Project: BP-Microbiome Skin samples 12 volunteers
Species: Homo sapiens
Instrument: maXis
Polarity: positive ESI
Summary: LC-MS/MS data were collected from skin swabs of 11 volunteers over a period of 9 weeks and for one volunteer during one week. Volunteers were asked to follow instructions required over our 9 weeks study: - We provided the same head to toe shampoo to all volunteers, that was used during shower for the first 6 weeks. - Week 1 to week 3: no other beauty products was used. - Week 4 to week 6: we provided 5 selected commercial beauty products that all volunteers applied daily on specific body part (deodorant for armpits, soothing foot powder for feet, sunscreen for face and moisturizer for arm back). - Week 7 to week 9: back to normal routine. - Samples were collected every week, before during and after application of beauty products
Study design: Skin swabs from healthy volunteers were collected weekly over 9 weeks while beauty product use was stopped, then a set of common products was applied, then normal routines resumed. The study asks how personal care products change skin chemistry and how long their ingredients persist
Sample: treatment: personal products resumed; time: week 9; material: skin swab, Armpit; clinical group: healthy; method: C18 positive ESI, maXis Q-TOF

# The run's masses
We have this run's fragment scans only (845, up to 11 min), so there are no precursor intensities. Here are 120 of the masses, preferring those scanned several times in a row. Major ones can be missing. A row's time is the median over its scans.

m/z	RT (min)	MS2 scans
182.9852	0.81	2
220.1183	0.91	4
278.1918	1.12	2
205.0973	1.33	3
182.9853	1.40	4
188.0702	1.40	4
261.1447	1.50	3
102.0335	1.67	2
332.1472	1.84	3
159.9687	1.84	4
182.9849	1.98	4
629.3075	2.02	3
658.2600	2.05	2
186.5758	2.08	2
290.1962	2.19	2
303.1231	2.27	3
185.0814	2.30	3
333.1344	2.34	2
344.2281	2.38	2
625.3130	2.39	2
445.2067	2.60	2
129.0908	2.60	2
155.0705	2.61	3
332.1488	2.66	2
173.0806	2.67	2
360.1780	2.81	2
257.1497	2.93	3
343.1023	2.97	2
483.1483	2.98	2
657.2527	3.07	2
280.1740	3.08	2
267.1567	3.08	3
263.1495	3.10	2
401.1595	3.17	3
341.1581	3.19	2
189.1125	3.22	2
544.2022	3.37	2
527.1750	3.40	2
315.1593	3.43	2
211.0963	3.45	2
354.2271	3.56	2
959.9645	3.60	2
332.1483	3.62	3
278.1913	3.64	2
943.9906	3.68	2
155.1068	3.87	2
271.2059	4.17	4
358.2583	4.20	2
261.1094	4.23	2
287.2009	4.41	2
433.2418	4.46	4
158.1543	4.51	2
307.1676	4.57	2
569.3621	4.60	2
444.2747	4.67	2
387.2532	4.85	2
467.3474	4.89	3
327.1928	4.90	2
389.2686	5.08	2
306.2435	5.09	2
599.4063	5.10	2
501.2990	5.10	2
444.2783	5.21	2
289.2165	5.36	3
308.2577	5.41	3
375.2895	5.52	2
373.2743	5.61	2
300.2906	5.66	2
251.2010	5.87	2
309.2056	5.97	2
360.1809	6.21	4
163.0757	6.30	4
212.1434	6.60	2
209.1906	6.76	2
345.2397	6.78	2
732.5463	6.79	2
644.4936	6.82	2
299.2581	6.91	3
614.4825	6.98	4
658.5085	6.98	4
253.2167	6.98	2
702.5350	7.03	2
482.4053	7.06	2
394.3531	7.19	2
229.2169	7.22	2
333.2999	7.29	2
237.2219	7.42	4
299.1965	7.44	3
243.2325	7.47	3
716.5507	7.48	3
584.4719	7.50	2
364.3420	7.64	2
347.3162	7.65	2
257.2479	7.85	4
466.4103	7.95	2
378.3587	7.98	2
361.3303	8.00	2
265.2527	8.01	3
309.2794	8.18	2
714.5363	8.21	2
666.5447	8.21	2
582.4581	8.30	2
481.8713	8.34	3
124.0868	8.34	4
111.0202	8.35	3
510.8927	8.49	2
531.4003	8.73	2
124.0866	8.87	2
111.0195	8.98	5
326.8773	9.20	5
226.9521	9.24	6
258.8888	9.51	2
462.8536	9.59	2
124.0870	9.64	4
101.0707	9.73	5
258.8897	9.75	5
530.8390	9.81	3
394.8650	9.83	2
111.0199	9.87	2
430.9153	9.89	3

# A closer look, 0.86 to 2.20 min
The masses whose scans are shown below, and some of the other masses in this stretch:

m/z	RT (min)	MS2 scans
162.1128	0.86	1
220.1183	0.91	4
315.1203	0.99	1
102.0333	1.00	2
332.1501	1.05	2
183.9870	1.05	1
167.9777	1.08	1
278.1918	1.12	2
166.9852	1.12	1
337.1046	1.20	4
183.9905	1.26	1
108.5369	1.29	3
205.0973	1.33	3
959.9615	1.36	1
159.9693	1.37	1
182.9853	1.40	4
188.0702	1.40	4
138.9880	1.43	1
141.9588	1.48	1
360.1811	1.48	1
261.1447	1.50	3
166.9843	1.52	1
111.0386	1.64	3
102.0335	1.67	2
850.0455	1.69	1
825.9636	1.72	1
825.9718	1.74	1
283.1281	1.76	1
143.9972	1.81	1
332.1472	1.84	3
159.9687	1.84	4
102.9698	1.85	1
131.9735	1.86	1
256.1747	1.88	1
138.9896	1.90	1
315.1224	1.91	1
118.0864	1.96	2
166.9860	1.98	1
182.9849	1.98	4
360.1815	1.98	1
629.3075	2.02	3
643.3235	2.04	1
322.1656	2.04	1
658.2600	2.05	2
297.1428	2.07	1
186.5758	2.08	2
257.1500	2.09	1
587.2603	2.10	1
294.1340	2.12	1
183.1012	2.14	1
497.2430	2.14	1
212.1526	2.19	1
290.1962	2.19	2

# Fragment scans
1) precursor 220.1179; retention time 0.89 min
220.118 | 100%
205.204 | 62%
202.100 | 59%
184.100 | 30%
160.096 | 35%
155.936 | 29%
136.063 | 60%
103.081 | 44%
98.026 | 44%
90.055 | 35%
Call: Ion formula probably C9H18NO5+. Some main peaks are unassigned, so the spectrum may be mixed.

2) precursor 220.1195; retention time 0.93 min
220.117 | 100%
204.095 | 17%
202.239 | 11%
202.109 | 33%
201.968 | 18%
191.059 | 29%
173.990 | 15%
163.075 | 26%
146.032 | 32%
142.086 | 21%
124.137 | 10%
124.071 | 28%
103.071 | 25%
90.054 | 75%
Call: [M+H]+ of C9H17NO5; a weak lead is pantothenic acid, CC(C)(CO)C(O)C(=O)NCCC(=O)O or something close to it.

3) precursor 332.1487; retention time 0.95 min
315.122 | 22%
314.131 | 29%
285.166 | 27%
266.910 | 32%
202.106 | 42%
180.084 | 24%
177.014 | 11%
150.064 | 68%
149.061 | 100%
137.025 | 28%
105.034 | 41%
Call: Ion formula probably C18H22NO5+. A better scan would help confirm this. Some main peaks are unassigned, so the spectrum may be mixed.

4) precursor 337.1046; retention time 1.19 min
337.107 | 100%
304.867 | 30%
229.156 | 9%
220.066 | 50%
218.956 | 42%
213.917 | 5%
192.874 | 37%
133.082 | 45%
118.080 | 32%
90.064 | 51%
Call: Composition C18H18NaO5+; not identified further. This ion alone may not settle the call. Some main peaks are unassigned, so the spectrum may be mixed.

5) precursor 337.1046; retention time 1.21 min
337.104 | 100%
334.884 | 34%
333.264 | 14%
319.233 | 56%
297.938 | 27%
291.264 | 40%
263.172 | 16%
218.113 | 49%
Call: Ion formula probably C18H18NaO5+. This ion alone may not settle the call. Some main peaks are unassigned, so the spectrum may be mixed.

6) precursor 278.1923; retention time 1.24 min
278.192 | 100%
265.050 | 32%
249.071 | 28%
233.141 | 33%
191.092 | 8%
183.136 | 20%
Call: Ion formula probably C20H24N+. A better scan would help confirm this.

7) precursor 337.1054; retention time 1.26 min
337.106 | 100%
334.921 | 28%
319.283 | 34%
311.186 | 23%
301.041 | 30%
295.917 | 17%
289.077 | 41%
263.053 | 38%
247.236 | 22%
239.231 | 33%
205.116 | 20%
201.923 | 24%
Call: Ion formula probably C18H18NaO5+. This ion alone may not settle the call. Some main peaks are unassigned, so the spectrum may be mixed.

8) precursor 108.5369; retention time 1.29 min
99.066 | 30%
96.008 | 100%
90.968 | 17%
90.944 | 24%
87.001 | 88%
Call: Reads as inorganic or metal-containing ion. A better scan would help confirm this.

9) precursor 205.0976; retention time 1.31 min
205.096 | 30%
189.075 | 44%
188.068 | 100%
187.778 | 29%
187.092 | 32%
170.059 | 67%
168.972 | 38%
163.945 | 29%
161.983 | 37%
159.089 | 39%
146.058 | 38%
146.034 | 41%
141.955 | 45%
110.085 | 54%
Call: Composition C11H13N2O2+; not identified further.

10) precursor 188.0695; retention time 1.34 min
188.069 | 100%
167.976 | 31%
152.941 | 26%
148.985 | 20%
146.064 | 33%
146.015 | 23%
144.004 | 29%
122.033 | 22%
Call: Composition C11H10NO2+; not identified further. A better scan would help confirm this. Some main peaks are unassigned, so the spectrum may be mixed.

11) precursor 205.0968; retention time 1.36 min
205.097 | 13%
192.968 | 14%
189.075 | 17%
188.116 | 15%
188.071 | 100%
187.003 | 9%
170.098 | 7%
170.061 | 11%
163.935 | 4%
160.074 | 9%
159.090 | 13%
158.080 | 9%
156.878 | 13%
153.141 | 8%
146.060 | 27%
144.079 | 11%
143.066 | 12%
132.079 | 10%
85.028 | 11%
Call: Likely Tryptophan, NC(Cc1c[nH]c2ccccc12)C(=O)O (C11H12N2O2, [M+H]+). A better scan would help confirm this.
Peak formulas, by exact mass:
- 205.097: C11H13N2O2+ (precursor)
- 188.071: C11H10NO2+ (loss of NH3)
- 170.061: C11H8NO+ (loss of H2O + NH3)
- 146.060: C9H8NO+ (loss of C2H5NO)
- 144.079: C10H10N+ (loss of CH3NO2)
- 85.028: C4H5O2+
Chance of each structure for C11H12N2O2 [M+H]+:
- Tryptophan, NC(Cc1c[nH]c2ccccc12)C(=O)O 87%
- not listed 13%

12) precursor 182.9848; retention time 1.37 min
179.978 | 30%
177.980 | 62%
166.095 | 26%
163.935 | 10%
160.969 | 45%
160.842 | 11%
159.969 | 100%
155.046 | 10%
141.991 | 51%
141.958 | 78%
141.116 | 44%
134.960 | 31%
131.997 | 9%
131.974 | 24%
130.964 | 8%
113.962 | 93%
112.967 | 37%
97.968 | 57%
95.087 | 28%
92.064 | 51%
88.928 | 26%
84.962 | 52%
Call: Reads as inorganic or metal-containing ion. A better scan would help confirm this.

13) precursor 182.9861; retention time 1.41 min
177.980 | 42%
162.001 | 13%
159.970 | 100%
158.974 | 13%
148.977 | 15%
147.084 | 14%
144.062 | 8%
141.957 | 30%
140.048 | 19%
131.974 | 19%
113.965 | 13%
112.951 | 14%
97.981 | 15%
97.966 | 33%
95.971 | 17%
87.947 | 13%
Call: Reads as inorganic or metal-containing ion.

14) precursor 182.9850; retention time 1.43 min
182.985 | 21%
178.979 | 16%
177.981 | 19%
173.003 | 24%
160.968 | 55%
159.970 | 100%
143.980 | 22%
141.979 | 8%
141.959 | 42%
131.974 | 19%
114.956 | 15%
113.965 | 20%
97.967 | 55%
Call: Reads as inorganic or metal-containing ion.

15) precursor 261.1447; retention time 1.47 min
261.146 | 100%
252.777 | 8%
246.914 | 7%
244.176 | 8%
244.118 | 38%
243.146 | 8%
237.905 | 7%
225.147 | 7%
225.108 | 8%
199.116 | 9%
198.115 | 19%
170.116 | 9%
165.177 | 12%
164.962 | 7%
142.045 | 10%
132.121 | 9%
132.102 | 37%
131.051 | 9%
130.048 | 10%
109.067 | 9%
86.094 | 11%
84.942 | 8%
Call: [M+H]+ of C11H20N2O5; a weak lead is gamma-Glutamylleucine, CC(C)CC(NC(=O)CCC(N)C(=O)O)C(=O)O or something close to it.

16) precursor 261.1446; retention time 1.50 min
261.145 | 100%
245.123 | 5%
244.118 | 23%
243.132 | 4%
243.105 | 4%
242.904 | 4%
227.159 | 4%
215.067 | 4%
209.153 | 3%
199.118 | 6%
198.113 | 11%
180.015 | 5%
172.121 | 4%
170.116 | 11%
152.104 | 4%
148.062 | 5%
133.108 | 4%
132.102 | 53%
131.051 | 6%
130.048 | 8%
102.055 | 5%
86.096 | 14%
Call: [M+H]+ of C11H20N2O5; a weak lead is gamma-Glutamylleucine, CC(C)CC(NC(=O)CCC(N)C(=O)O)C(=O)O or something close to it.
Peak formulas, by exact mass:
- 261.145: C11H21N2O5+ (precursor)
- 244.118: C11H18NO5+ (loss of NH3)
- 243.132: C11H19N2O4+ (loss of H2O)
- 198.113: C10H16NO3+ (loss of CH5NO2)
- 148.062: C5H10NO4+
- 132.102: C6H14NO2+
- 102.055: C4H8NO2+
- 86.096: C5H12N+

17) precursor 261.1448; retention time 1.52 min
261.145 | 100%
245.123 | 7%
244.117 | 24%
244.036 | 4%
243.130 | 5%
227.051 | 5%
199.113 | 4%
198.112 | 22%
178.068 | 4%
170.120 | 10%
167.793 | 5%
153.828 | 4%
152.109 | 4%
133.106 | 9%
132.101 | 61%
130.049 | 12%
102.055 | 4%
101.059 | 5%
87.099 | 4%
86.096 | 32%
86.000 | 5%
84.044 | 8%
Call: [M+H]+ of C11H20N2O5. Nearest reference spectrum gamma-Glutamylleucine, CC(C)CC(NC(=O)CCC(N)C(=O)O)C(=O)O; the fit is partial, so an isomer is as likely.
Peak formulas, by exact mass:
- 261.145: C11H21N2O5+ (precursor)
- 244.117: C11H18NO5+ (loss of NH3)
- 198.112: C10H16NO3+ (loss of CH5NO2)
- 132.101: C6H14NO2+
- 130.049: C5H8NO3+
- 102.055: C4H8NO2+
- 86.096: C5H12N+
- 84.044: C4H6NO+

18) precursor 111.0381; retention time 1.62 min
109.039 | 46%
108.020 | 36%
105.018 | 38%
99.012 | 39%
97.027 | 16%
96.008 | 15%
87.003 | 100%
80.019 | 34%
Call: Unassigned.

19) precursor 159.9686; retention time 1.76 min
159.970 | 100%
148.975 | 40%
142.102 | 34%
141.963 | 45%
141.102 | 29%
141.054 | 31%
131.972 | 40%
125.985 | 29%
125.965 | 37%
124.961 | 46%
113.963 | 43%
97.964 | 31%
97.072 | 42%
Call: Ion formula probably C4H2NO4S+. A better scan would help confirm this. Some main peaks are unassigned, so the spectrum may be mixed.

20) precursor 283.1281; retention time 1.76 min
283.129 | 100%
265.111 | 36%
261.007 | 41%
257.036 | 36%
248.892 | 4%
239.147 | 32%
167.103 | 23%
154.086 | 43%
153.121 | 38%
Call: Ion formula probably C11H20N2NaO5+. This ion alone may not settle the call. Some main peaks are unassigned, so the spectrum may be mixed.

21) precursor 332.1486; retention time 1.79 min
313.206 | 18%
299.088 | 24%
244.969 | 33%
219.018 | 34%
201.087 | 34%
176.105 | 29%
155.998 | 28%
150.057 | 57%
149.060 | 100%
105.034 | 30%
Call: Ion formula probably C18H22NO5+. A better scan would help confirm this.

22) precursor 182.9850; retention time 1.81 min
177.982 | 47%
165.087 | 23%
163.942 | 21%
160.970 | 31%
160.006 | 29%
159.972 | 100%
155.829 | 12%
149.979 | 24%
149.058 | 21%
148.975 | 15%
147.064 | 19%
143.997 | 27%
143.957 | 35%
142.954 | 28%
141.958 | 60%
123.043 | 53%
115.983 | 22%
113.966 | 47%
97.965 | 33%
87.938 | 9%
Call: Reads as inorganic or metal-containing ion. A better scan would help confirm this.

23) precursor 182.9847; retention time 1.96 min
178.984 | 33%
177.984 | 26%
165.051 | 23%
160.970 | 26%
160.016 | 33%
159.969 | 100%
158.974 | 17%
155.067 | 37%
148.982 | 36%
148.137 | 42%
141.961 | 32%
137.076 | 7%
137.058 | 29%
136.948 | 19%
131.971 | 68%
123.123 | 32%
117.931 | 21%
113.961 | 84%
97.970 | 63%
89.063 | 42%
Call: Reads as inorganic or metal-containing ion. A better scan would help confirm this.

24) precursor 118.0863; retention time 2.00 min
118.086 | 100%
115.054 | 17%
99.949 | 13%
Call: Ion formula probably C5H12NO2+. A better scan would help confirm this.

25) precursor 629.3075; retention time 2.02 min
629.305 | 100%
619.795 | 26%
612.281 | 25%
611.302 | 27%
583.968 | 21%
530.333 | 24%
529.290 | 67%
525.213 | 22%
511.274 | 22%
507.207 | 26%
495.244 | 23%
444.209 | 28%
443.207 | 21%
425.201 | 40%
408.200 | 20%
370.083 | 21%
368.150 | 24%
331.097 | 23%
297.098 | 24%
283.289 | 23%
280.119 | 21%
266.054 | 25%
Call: Candidate ion formulas, none certain: C30H49N2O10S+, score 0.10. Mass differences fit NH3 to 612.281.

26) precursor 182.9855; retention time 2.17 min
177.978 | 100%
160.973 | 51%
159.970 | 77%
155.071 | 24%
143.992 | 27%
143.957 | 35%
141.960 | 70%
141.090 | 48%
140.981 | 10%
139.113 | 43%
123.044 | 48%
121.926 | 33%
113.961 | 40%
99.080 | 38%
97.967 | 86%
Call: Reads as inorganic or metal-containing ion. A better scan would help confirm this.

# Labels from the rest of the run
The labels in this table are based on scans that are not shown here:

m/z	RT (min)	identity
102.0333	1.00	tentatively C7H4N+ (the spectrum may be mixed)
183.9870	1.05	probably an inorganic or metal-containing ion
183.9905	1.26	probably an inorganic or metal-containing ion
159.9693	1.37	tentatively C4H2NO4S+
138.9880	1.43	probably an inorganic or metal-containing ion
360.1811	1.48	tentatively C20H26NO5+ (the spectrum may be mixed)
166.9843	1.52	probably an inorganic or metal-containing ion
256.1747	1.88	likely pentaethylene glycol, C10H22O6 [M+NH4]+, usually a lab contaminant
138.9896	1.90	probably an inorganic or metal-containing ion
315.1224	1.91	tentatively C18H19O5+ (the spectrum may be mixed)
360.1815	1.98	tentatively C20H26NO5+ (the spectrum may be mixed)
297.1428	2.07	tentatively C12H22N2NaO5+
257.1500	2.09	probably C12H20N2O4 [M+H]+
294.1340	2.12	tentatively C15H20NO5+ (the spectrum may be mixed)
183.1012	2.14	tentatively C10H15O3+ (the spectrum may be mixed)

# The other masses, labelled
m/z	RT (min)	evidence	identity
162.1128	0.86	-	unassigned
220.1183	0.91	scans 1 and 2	tentatively pantothenic acid or an isomer, C9H17NO5 [M+H]+
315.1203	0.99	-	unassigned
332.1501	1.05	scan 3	tentatively C18H22NO5+ (the spectrum may be mixed)
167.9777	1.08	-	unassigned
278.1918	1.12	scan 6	tentatively C20H24N+
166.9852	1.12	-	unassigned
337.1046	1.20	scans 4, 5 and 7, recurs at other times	probably C18H18NaO5+ (the spectrum may be mixed) (perhaps background, or a peak's tail)
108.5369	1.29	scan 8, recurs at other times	probably an inorganic or metal-containing ion (perhaps background, or a peak's tail)
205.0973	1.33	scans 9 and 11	likely Tryptophan, C11H12N2O2 [M+H]+
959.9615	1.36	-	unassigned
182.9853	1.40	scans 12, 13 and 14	probably an inorganic or metal-containing ion
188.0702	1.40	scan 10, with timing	probably [M+H-NH3]+ of the molecule that gives 205.0973 (likely Tryptophan)
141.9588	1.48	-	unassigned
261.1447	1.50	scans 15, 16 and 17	tentatively gamma-Glutamylleucine or an isomer, C11H20N2O5 [M+H]+
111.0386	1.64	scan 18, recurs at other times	unassigned (perhaps background, or a peak's tail)
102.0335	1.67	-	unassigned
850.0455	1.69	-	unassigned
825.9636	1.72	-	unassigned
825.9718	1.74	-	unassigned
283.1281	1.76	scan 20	tentatively C11H20N2NaO5+ (the spectrum may be mixed)
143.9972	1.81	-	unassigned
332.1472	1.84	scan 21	tentatively C18H22NO5+
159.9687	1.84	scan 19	tentatively C4H2NO4S+ (the spectrum may be mixed)
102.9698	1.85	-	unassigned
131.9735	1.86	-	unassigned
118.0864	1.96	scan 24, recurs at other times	tentatively C5H12NO2+ (perhaps background, or a peak's tail)
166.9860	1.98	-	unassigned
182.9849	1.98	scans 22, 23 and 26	probably an inorganic or metal-containing ion
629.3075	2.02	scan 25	unassigned
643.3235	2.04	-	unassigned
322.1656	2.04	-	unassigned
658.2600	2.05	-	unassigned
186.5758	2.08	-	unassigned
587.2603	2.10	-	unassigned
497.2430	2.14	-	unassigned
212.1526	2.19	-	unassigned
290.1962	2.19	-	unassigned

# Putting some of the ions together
- At 1.33 min, 2 masses probably come from one molecule, likely Tryptophan (C11H12N2O2): 205.0973 [M+H]+ and 188.0702 [M+H-NH3]+.